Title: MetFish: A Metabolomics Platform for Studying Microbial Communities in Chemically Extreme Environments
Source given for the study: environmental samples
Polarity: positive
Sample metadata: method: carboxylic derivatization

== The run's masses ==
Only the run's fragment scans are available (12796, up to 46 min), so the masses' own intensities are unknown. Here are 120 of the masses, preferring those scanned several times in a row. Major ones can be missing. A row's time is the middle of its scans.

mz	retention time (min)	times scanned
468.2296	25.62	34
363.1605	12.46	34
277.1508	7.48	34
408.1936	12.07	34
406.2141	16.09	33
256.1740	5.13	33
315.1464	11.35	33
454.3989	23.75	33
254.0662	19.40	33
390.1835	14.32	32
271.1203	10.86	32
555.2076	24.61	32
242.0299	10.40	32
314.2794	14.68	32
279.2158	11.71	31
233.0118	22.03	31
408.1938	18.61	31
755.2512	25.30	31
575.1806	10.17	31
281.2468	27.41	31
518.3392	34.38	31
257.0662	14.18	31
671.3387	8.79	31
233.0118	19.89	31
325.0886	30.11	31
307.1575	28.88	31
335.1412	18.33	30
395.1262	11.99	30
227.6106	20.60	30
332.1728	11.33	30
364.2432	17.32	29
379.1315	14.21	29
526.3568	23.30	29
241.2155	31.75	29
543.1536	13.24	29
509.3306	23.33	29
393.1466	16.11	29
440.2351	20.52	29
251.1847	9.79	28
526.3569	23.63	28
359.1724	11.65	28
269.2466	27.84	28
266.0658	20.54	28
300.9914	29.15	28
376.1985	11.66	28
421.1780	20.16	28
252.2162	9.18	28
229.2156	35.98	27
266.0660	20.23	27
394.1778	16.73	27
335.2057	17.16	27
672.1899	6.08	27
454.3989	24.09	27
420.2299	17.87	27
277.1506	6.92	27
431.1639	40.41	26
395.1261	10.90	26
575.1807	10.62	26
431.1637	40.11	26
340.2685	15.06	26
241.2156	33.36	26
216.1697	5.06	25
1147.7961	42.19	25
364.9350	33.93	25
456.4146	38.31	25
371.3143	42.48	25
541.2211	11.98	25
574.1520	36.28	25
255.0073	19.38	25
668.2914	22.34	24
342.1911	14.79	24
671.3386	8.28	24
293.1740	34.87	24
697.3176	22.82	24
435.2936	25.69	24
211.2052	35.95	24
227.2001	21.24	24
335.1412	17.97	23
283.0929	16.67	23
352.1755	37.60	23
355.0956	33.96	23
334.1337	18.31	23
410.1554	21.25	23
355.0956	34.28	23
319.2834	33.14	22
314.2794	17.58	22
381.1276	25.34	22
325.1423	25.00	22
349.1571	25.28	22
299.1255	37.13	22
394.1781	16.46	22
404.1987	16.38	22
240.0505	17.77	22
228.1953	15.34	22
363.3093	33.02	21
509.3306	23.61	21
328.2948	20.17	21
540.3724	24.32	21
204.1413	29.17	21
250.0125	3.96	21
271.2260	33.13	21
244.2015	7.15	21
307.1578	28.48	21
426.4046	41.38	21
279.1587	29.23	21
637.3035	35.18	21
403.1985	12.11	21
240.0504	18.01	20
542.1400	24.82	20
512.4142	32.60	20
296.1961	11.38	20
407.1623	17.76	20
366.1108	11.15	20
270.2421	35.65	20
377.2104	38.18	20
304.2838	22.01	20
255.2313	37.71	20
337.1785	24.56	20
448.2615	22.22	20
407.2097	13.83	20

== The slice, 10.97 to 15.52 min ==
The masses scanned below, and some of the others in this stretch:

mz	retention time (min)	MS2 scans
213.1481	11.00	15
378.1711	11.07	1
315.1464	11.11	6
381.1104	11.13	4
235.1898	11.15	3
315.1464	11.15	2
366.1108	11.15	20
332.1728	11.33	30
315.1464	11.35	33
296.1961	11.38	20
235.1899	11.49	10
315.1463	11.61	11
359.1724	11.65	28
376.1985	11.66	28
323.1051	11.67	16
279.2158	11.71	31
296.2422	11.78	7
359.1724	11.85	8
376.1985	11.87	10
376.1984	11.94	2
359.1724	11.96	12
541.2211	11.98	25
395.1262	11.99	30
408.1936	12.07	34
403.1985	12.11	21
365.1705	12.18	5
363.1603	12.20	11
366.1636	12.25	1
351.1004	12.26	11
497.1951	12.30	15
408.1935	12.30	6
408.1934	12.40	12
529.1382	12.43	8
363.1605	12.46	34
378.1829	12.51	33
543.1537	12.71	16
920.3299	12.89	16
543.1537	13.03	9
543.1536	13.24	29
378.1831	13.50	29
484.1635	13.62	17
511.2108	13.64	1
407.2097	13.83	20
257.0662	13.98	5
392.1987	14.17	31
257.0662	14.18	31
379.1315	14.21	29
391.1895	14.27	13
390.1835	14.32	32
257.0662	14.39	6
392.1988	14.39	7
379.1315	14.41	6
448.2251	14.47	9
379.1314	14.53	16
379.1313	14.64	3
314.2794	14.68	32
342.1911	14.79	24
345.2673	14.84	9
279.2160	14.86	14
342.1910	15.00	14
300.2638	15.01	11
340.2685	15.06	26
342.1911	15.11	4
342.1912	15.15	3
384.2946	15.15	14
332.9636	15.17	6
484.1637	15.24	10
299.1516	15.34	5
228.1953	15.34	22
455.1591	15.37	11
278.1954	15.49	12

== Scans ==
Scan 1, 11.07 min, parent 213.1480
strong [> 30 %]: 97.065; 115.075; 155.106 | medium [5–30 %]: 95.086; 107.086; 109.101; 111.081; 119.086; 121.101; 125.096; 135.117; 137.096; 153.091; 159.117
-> Ion C12H21O3+, likely [M+H]+ of C12H20O3; structure open. Estimated probability 0.95.
Peaks: 95.086: C7H11+; 97.065: C6H9O+; 107.086: C8H11+; 109.101: C8H13+; 111.081: C7H11O+; 115.075: C6H11O2+; 119.086: C9H11+; 121.101: C9H13+; 125.096: C8H13O+; 135.117: C10H15+; 137.096: C9H13O+; 153.091: C9H13O2+; 155.106: C9H15O2+; 159.117: C12H15+

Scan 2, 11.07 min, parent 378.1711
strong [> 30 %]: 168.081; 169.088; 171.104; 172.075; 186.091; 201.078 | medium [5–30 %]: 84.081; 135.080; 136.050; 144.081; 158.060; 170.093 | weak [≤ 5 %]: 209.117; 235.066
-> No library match. No formula scored well. By mass alone: 144.081 C10H10N+, 136.050 C6H6N3O+, 135.080 C9H11O+, 84.081 C5H10N+.

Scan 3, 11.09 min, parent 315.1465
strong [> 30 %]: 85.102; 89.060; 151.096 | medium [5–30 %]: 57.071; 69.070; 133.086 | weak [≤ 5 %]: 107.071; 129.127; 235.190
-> Ion C12H27O7S+, likely [M+H]+ of C12H26O7S; structure open. Estimated probability 0.99. Class: Organic sulfuric acids and derivatives.
Peaks: 57.071: C4H9+; 69.070: C5H9+; 85.102: C6H13+; 89.060: C4H9O2+; 107.071: C4H11O3+; 129.127: C8H17O+; 133.086: C6H13O3+; 151.096: C6H15O4+; 235.190: C12H27O4+
Chance of each structure for C12H26O7S [M+H]+: 2-[2-(2-hexoxyethoxy)ethoxy]ethyl hydrogen sulfate, CCCCCCOCCOCCOCCOS(=O)(=O)O: 0.54; something else: 0.46

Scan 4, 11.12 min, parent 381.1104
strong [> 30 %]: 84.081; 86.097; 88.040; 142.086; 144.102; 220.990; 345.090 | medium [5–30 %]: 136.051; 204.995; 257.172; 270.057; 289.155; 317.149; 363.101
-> Ion C17H21N2O6S+, likely [M+H]+ of C17H20N2O6S; structure open. Estimated probability 0.91.
Peaks: 84.081: C5H10N+; 86.097: C5H12N+; 88.040: C3H6NO2+; 142.086: C7H12NO2+; 144.102: C7H14NO2+; 289.155: C16H21N2O3+; 345.090: C17H17N2O4S+; 363.101: C17H19N2O5S+

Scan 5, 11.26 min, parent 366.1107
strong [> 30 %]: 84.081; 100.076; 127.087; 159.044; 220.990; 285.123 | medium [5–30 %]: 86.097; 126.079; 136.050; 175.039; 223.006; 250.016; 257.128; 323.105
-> Ion C16H20N3O5S+, likely [M+H]+ of C16H19N3O5S; structure open. Estimated probability 0.80.
Peaks: 84.081: C5H10N+; 86.097: C5H12N+; 100.076: C5H10NO+; 127.087: C6H11N2O+; 136.050: C6H6N3O+; 159.044: C10H7O2+; 175.039: C10H7O3+; 223.006: C10H7O4S+; 257.128: C15H17N2O2+

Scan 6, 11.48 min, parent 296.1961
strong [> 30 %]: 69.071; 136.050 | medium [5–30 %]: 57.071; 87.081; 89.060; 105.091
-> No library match. No formula scored well. By mass alone: 105.091 C5H13O2+, 89.060 C4H9O2+, 87.081 C5H11O+, 69.071 C5H9+.

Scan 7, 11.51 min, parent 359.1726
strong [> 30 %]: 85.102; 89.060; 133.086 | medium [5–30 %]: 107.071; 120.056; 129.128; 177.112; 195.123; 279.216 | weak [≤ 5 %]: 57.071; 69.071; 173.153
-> Ion C14H31O8S+, likely [M+H]+ of C14H30O8S; structure open. Estimated probability 0.99. Class: Organic sulfuric acids and derivatives.
Peaks: 57.071: C4H9+; 69.071: C5H9+; 85.102: C6H13+; 89.060: C4H9O2+; 107.071: C4H11O3+; 129.128: C8H17O+; 133.086: C6H13O3+; 177.112: C8H17O4+; 195.123: C8H19O5+
Chance of each structure for C14H30O8S [M+H]+: CCCCCCOCCOCCOCCOCCOS(=O)(=O)O: 0.53; something else: 0.47

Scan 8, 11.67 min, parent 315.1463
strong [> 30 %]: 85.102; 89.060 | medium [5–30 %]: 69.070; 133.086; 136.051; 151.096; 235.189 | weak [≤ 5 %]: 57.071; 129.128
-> Ion C12H27O7S+, likely [M+H]+ of C12H26O7S; structure open. Estimated probability 0.99. Class: Organic sulfuric acids and derivatives.
Peaks: 57.071: C4H9+; 69.070: C5H9+; 85.102: C6H13+; 89.060: C4H9O2+; 129.128: C8H17O+; 133.086: C6H13O3+; 151.096: C6H15O4+
Chance of each structure for C12H26O7S [M+H]+: 2-[2-(2-hexoxyethoxy)ethoxy]ethyl hydrogen sulfate, CCCCCCOCCOCCOCCOS(=O)(=O)O: 0.53; something else: 0.47

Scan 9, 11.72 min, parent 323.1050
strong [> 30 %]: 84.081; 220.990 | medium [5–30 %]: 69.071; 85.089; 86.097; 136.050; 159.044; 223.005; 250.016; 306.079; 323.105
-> Ion C15H19N2O4S+, likely [M+H]+ of C15H18N2O4S; structure open. Estimated probability 0.71.
Peaks: 69.071: C5H9+; 84.081: C5H10N+; 86.097: C5H12N+; 159.044: C10H7O2+; 323.105: C15H19N2O4S+ precursor

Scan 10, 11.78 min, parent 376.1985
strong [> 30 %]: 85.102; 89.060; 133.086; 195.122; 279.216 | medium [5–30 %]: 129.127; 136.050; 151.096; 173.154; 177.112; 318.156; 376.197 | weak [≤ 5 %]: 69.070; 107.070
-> This mass peaks at the same time as that of scan 7, and the two masses fit one molecule, C14H30O8S, as [M+H]+ there and [M+NH4]+ here. [M+NH4]+ of C14H30O8S; a weak lead is CCCCCCOCCOCCOCCOCCOS(=O)(=O)O or something close to it. Estimated probability 0.52. Class: Organic sulfuric acids and derivatives.
Peaks: 69.070: C5H9+; 85.102: C6H13+; 89.060: C4H9O2+; 107.070: C4H11O3+; 129.127: C8H17O+; 133.086: C6H13O3+; 151.096: C6H15O4+; 173.154: C10H21O2+; 177.112: C8H17O4+; 195.122: C8H19O5+; 376.197: C14H34NO8S+ precursor
Chance of each structure for C14H30O8S [M+NH4]+: CCCCCCOCCOCCOCCOCCOS(=O)(=O)O: 0.44; something else: 0.56

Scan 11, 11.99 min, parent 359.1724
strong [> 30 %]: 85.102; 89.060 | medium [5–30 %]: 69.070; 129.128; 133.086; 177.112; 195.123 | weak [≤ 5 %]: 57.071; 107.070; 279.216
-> Ion C14H31O8S+, likely [M+H]+ of C14H30O8S; structure open. Estimated probability 0.99. Class: Organic sulfuric acids and derivatives.
Peaks: 57.071: C4H9+; 69.070: C5H9+; 85.102: C6H13+; 89.060: C4H9O2+; 107.070: C4H11O3+; 129.128: C8H17O+; 133.086: C6H13O3+; 177.112: C8H17O4+; 195.123: C8H19O5+
Chance of each structure for C14H30O8S [M+H]+: CCCCCCOCCOCCOCCOCCOS(=O)(=O)O: 0.53; something else: 0.47

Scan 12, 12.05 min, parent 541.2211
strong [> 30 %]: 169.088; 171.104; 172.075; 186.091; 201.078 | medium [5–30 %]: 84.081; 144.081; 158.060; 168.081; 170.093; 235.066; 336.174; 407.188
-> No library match. No formula scored well. By mass alone: 144.081 C10H10N+, 84.081 C5H10N+.

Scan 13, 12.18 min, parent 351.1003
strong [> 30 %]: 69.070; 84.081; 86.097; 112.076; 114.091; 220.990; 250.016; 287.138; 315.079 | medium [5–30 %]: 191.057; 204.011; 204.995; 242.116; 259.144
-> Ion C16H19N2O5S+, likely [M+H]+ of C16H18N2O5S; structure open. Estimated probability 0.93. Class: Naphthalenes.
Peaks: 69.070: C5H9+; 84.081: C5H10N+; 86.097: C5H12N+; 112.076: C6H10NO+; 114.091: C6H12NO+; 191.057: C10H9NO3+•; 204.011: C10H6NO2S+; 259.144: C15H19N2O2+

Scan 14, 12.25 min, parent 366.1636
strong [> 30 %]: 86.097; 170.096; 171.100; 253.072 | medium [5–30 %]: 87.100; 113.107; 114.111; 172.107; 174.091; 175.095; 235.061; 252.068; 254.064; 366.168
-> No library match. No formula scored well. By mass alone: 170.096 C12H12N+, 113.107 C6H13N2+, 86.097 C5H12N+.

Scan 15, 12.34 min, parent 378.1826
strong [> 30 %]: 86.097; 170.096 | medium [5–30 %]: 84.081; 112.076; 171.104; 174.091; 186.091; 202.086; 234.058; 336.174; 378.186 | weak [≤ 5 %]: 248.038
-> Ion C19H28N3O3S+, likely [M+H]+ of C19H27N3O3S; structure open. Estimated probability 0.97. Class: Naphthalenes.
Peaks: 84.081: C5H10N+; 86.097: C5H12N+; 112.076: C6H10NO+; 170.096: C12H12N+; 171.104: C12H13N+•; 174.091: C11H12NO+; 186.091: C12H12NO+; 202.086: C12H12NO2+; 234.058: C12H12NO2S+; 248.038: C12H10NO3S+; 378.186: C19H28N3O3S+ precursor
Chance of each structure for C19H27N3O3S [M+H]+: CC(=O)NCCCCCNS(=O)(=O)c1cccc2c(N(C)C)cccc12 (in silico): 0.21; something else: 0.79

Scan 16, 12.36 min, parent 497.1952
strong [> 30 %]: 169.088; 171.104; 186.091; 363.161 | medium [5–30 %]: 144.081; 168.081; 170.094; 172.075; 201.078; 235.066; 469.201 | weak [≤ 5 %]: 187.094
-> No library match. No formula scored well. By mass alone: 144.081 C10H10N+.

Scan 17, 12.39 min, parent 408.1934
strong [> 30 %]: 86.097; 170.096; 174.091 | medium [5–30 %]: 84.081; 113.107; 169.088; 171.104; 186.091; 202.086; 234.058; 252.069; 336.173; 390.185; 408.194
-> Ion C20H30N3O4S+, likely [M+H]+ of C20H29N3O4S; structure open. Estimated probability 0.94. Class: Naphthalenes.
Peaks: 84.081: C5H10N+; 86.097: C5H12N+; 113.107: C6H13N2+; 170.096: C12H12N+; 171.104: C12H13N+•; 174.091: C11H12NO+; 186.091: C12H12NO+; 202.086: C12H12NO2+; 234.058: C12H12NO2S+; 252.069: C12H14NO3S+; 390.185: C20H28N3O3S+; 408.194: C20H30N3O4S+ precursor
Chance of each structure for C20H29N3O4S [M+H]+: CC(O)C(=O)NCCCCCNS(=O)(=O)c1cccc2c(N(C)C)cccc12 (in silico): 0.21; something else: 0.79

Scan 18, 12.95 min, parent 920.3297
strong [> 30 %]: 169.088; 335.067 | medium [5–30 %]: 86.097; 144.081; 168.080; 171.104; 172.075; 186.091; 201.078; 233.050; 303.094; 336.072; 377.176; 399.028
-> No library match. No formula scored well. By mass alone: 144.081 C10H10N+, 86.097 C5H12N+.

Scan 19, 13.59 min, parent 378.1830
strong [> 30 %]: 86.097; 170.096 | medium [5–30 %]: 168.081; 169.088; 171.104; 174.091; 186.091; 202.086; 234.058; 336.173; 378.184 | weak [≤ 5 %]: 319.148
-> Ion C19H28N3O3S+, likely [M+H]+ of C19H27N3O3S; structure open. Estimated probability 0.97. Class: Naphthalenes.
Peaks: 86.097: C5H12N+; 169.088: C12H11N+•; 170.096: C12H12N+; 171.104: C12H13N+•; 174.091: C11H12NO+; 186.091: C12H12NO+; 234.058: C12H12NO2S+; 319.148: C17H23N2O2S+; 378.184: C19H28N3O3S+ precursor
Chance of each structure for C19H27N3O3S [M+H]+: CC(=O)NCCCCCNS(=O)(=O)c1cccc2c(N(C)C)cccc12 (in silico): 0.21; something else: 0.79

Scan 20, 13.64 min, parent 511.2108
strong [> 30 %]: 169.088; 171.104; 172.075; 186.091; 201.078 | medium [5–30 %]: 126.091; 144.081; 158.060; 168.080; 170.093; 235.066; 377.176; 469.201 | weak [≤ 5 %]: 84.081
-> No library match. No formula scored well. By mass alone: 144.081 C10H10N+, 126.091 C7H12NO+.

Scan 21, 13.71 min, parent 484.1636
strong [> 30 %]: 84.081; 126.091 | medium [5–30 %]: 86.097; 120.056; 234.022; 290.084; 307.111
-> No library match. Tentative formulas, best first: C23H26N5O5S+, score 0.15. By mass alone: 126.091 C7H12NO+, 120.056 C6H6N3+, 86.097 C5H12N+, 84.081 C5H10N+.

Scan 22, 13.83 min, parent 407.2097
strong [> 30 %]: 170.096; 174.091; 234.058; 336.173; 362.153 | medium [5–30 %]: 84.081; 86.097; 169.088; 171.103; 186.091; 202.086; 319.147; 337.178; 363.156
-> Ion C20H31N4O3S+, likely [M+H]+ of C20H30N4O3S; structure open. Estimated probability 0.95. Class: Naphthalenes.
Peaks: 84.081: C5H10N+; 86.097: C5H12N+; 169.088: C12H11N+•; 170.096: C12H12N+; 174.091: C11H12NO+; 186.091: C12H12NO+; 202.086: C12H12NO2+; 234.058: C12H12NO2S+; 319.147: C17H23N2O2S+; 362.153: C18H24N3O3S+
Chance of each structure for C20H30N4O3S [M+H]+: CCNC(=O)NCCCCCNS(=O)(=O)c1cccc2c(N(C)C)cccc12 (in silico): 0.21; something else: 0.79

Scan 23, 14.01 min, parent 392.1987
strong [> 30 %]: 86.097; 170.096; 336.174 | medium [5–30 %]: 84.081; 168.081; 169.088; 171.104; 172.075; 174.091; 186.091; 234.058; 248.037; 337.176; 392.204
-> Ion C20H30N3O3S+, likely [M+H]+ of C20H29N3O3S; structure open. Estimated probability 0.99. Class: Naphthalenes.
Peaks: 84.081: C5H10N+; 86.097: C5H12N+; 169.088: C12H11N+•; 170.096: C12H12N+; 171.104: C12H13N+•; 172.075: C11H10NO+; 174.091: C11H12NO+; 186.091: C12H12NO+; 234.058: C12H12NO2S+; 392.204: C20H30N3O3S+ precursor
Chance of each structure for C20H29N3O3S [M+H]+: CCC(=O)NCCCCCNS(=O)(=O)c1cccc2c(N(C)C)cccc12 (in silico): 0.21; something else: 0.79

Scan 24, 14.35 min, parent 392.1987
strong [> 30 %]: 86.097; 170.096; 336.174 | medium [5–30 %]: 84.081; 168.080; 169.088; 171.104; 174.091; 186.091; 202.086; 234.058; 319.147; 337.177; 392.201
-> Ion C20H30N3O3S+, likely [M+H]+ of C20H29N3O3S; structure open. Estimated probability 1.00. Class: Naphthalenes.
Peaks: 84.081: C5H10N+; 86.097: C5H12N+; 169.088: C12H11N+•; 170.096: C12H12N+; 171.104: C12H13N+•; 174.091: C11H12NO+; 186.091: C12H12NO+; 202.086: C12H12NO2+; 234.058: C12H12NO2S+; 319.147: C17H23N2O2S+; 336.174: C17H26N3O2S+; 392.201: C20H30N3O3S+ precursor
Chance of each structure for C20H29N3O3S [M+H]+: CCC(=O)NCCCCCNS(=O)(=O)c1cccc2c(N(C)C)cccc12 (in silico): 0.21; something else: 0.79

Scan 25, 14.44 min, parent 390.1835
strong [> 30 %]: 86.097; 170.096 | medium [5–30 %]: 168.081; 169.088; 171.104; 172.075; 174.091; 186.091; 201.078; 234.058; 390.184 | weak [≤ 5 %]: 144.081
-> Ion C20H28N3O3S+, likely [M+H]+ of C20H27N3O3S; structure open. Estimated probability 0.98. Class: Naphthalenes.
Peaks: 86.097: C5H12N+; 144.081: C10H10N+; 169.088: C12H11N+•; 170.096: C12H12N+; 171.104: C12H13N+•; 172.075: C11H10NO+; 174.091: C11H12NO+; 186.091: C12H12NO+; 390.184: C20H28N3O3S+ precursor
Chance of each structure for C20H27N3O3S [M+H]+: C=CC(=O)NCCCCCNS(=O)(=O)c1cccc2c(N(C)C)cccc12 (in silico): 0.21; something else: 0.79

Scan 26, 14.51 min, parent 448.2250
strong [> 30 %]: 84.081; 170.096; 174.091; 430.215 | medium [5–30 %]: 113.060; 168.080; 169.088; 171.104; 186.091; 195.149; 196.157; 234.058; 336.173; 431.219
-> Ion C23H34N3O4S+, likely [M+H]+ of C23H33N3O4S; structure open. Estimated probability 0.99. Class: Naphthalenes.
Peaks: 84.081: C5H10N+; 113.060: C6H9O2+; 169.088: C12H11N+•; 170.096: C12H12N+; 171.104: C12H13N+•; 174.091: C11H12NO+; 186.091: C12H12NO+; 195.149: C11H19N2O+; 234.058: C12H12NO2S+; 336.173: C22H24O3+•
Chance of each structure for C23H33N3O4S [M+H]+: CC(=O)CCCC(=O)NCCCCCNS(=O)(=O)c1cccc2c(N(C)C)cccc12 (in silico): 0.21; something else: 0.79

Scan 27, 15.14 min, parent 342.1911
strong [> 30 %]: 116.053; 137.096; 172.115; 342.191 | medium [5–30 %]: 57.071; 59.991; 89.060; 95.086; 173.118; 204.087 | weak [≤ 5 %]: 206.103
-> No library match. No formula scored well. By mass alone: 95.086 C7H11+, 89.060 C4H9O2+, 57.071 C4H9+.

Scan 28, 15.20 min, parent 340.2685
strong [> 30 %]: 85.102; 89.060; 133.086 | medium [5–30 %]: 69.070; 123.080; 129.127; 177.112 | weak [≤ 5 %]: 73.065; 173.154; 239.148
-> Ion C16H38NO6+, likely [M+NH4]+ of C16H34O6; structure open. Estimated probability 0.99. Class: Organooxygen compounds.
Peaks: 69.070: C5H9+; 73.065: C4H9O+; 85.102: C6H13+; 89.060: C4H9O2+; 123.080: C8H11O+; 129.127: C8H17O+; 133.086: C6H13O3+; 173.154: C10H21O2+; 177.112: C8H17O4+

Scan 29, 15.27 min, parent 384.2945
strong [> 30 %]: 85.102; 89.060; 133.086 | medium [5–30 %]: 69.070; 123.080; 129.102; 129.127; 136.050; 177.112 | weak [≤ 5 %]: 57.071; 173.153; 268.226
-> Ion C18H42NO7+, likely [M+NH4]+ of C18H38O7; structure open. Estimated probability 0.97. Class: Organooxygen compounds.
Peaks: 57.071: C4H9+; 69.070: C5H9+; 85.102: C6H13+; 89.060: C4H9O2+; 123.080: C8H11O+; 129.127: C8H17O+; 133.086: C6H13O3+; 177.112: C8H17O4+
Chance of each structure for C18H38O7 [M+NH4]+: CCCCCCOCCOCCOCCOCCOCCOCCO: 0.16; CCC(C)CCOCCOCCOCCOCCOCCOCCO: 0.10; CC(C)CCCOCCOCCOCCOCCOCCOCCO (in silico): 0.04; something else: 0.70

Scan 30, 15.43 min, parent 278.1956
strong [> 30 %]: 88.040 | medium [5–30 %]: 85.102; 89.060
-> Ion formula C13H28NO5+; adduct and structure open. Estimated probability 0.97. Class: Carboxylic acids and derivatives.
Peaks: 85.102: C6H13+; 88.040: C3H6NO2+; 89.060: C4H9O2+

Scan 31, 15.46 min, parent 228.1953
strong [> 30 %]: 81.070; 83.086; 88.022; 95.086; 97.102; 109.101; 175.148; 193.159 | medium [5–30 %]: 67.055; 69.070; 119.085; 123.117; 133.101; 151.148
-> Ion formula C13H26NO2+; adduct and structure open. Estimated probability 1.00. Class: Fatty Acyls.
Peaks: 67.055: C5H7+; 69.070: C5H9+; 81.070: C6H9+; 83.086: C6H11+; 95.086: C7H11+; 97.102: C7H13+; 109.101: C8H13+; 119.085: C9H11+; 123.117: C9H15+; 133.101: C10H13+; 151.148: C11H19+; 175.148: C13H19+; 193.159: C13H21O+

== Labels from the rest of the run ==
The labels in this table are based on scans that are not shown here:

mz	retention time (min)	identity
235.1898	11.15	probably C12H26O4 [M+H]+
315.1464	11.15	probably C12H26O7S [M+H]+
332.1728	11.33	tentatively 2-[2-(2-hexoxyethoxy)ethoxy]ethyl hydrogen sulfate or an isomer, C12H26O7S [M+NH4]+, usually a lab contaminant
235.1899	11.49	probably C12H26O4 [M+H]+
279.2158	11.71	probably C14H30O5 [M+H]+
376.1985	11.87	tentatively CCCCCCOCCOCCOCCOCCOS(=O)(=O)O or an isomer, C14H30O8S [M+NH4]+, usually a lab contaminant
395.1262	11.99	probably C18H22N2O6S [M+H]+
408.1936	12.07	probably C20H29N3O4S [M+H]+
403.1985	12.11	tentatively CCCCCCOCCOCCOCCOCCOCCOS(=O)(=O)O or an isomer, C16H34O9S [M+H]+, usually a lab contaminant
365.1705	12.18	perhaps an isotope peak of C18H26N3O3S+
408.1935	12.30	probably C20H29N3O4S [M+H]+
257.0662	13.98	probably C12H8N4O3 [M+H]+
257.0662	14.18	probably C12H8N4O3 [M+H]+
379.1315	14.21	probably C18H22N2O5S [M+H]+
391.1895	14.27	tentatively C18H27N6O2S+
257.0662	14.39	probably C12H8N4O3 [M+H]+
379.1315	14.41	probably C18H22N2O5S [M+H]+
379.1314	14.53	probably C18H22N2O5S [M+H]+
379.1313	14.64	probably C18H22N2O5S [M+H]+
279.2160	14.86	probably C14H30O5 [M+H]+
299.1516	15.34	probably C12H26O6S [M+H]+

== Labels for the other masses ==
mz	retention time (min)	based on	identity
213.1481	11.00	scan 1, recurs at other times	probably C12H20O3 [M+H]+ (perhaps background, or a peak's tail)
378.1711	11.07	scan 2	unknown
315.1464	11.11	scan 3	probably C12H26O7S [M+H]+
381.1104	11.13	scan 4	probably C17H20N2O6S [M+H]+
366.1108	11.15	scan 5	probably C16H19N3O5S [M+H]+
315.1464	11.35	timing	probably [M+H]+ of the molecule that gives 332.1728 (C12H26O7S), usually a lab contaminant
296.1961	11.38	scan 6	unknown
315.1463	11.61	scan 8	probably C12H26O7S [M+H]+
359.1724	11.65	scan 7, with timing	probably [M+H]+ of the molecule that gives 376.1985 (tentatively CCCCCCOCCOCCOCCOCCOS(=O)(=O)O or an isomer), usually a lab contaminant
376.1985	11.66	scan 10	tentatively CCCCCCOCCOCCOCCOCCOS(=O)(=O)O or an isomer, C14H30O8S [M+NH4]+, usually a lab contaminant
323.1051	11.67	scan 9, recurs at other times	probably C15H18N2O4S [M+H]+ (perhaps background, or a peak's tail)
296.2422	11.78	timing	probably [M+NH4]+ of the molecule that gives 279.2158 (C14H30O5)
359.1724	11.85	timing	probably [M+H]+ of the molecule that gives 376.1985 (tentatively CCCCCCOCCOCCOCCOCCOS(=O)(=O)O or an isomer), usually a lab contaminant
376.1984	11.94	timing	probably [M+NH4]+ of the molecule that gives 359.1724 (C14H30O8S)
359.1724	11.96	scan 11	probably C14H30O8S [M+H]+
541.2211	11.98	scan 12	unknown
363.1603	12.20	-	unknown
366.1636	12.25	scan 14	unknown
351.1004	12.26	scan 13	probably C16H18N2O5S [M+H]+
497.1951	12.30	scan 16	unknown
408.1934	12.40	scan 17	probably C20H29N3O4S [M+H]+
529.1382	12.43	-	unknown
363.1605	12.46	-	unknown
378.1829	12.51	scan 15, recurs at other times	probably C19H27N3O3S [M+H]+ (perhaps background, or a peak's tail)
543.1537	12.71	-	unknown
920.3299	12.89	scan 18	unknown
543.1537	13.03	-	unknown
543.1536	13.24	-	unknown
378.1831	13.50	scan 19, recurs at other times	probably C19H27N3O3S [M+H]+ (perhaps background, or a peak's tail)
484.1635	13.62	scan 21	unknown
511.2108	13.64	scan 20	unknown
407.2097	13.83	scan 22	probably C20H30N4O3S [M+H]+
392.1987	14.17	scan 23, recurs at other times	probably C20H29N3O3S [M+H]+ (perhaps background, or a peak's tail)
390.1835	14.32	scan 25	probably C20H27N3O3S [M+H]+
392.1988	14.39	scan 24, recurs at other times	probably C20H29N3O3S [M+H]+ (perhaps background, or a peak's tail)
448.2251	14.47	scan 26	probably C23H33N3O4S [M+H]+
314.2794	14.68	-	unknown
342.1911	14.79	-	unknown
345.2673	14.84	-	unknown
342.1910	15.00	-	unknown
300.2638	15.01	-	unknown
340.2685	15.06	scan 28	probably C16H34O6 [M+NH4]+
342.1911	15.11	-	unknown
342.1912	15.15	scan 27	unknown
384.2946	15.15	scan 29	probably C18H38O7 [M+NH4]+
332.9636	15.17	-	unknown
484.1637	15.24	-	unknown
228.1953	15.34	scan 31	C13H26NO2+
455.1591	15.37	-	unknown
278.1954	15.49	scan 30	C13H28NO5+

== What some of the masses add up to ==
- At 11.33 min, 2 masses probably come from one molecule, tentatively 2-[2-(2-hexoxyethoxy)ethoxy]ethyl hydrogen sulfate or an isomer (C12H26O7S), usually a lab contaminant: 332.1728 [M+NH4]+ and 315.1464 [M+H]+.
- At 11.66 min, 2 masses probably come from one molecule, tentatively CCCCCCOCCOCCOCCOCCOS(=O)(=O)O or an isomer (C14H30O8S), usually a lab contaminant: 376.1985 [M+NH4]+ and 359.1724 [M+H]+.
- At 11.71 min, 2 masses probably come from one molecule, C14H30O5: 279.2158 [M+H]+ and 296.2422 [M+NH4]+.
- At 11.87 min, 2 masses probably come from one molecule, tentatively CCCCCCOCCOCCOCCOCCOS(=O)(=O)O or an isomer (C14H30O8S), usually a lab contaminant: 376.1985 [M+NH4]+ and 359.1724 [M+H]+.
- At 11.96 min, 2 masses probably come from one molecule, C14H30O8S: 359.1724 [M+H]+ and 376.1984 [M+NH4]+.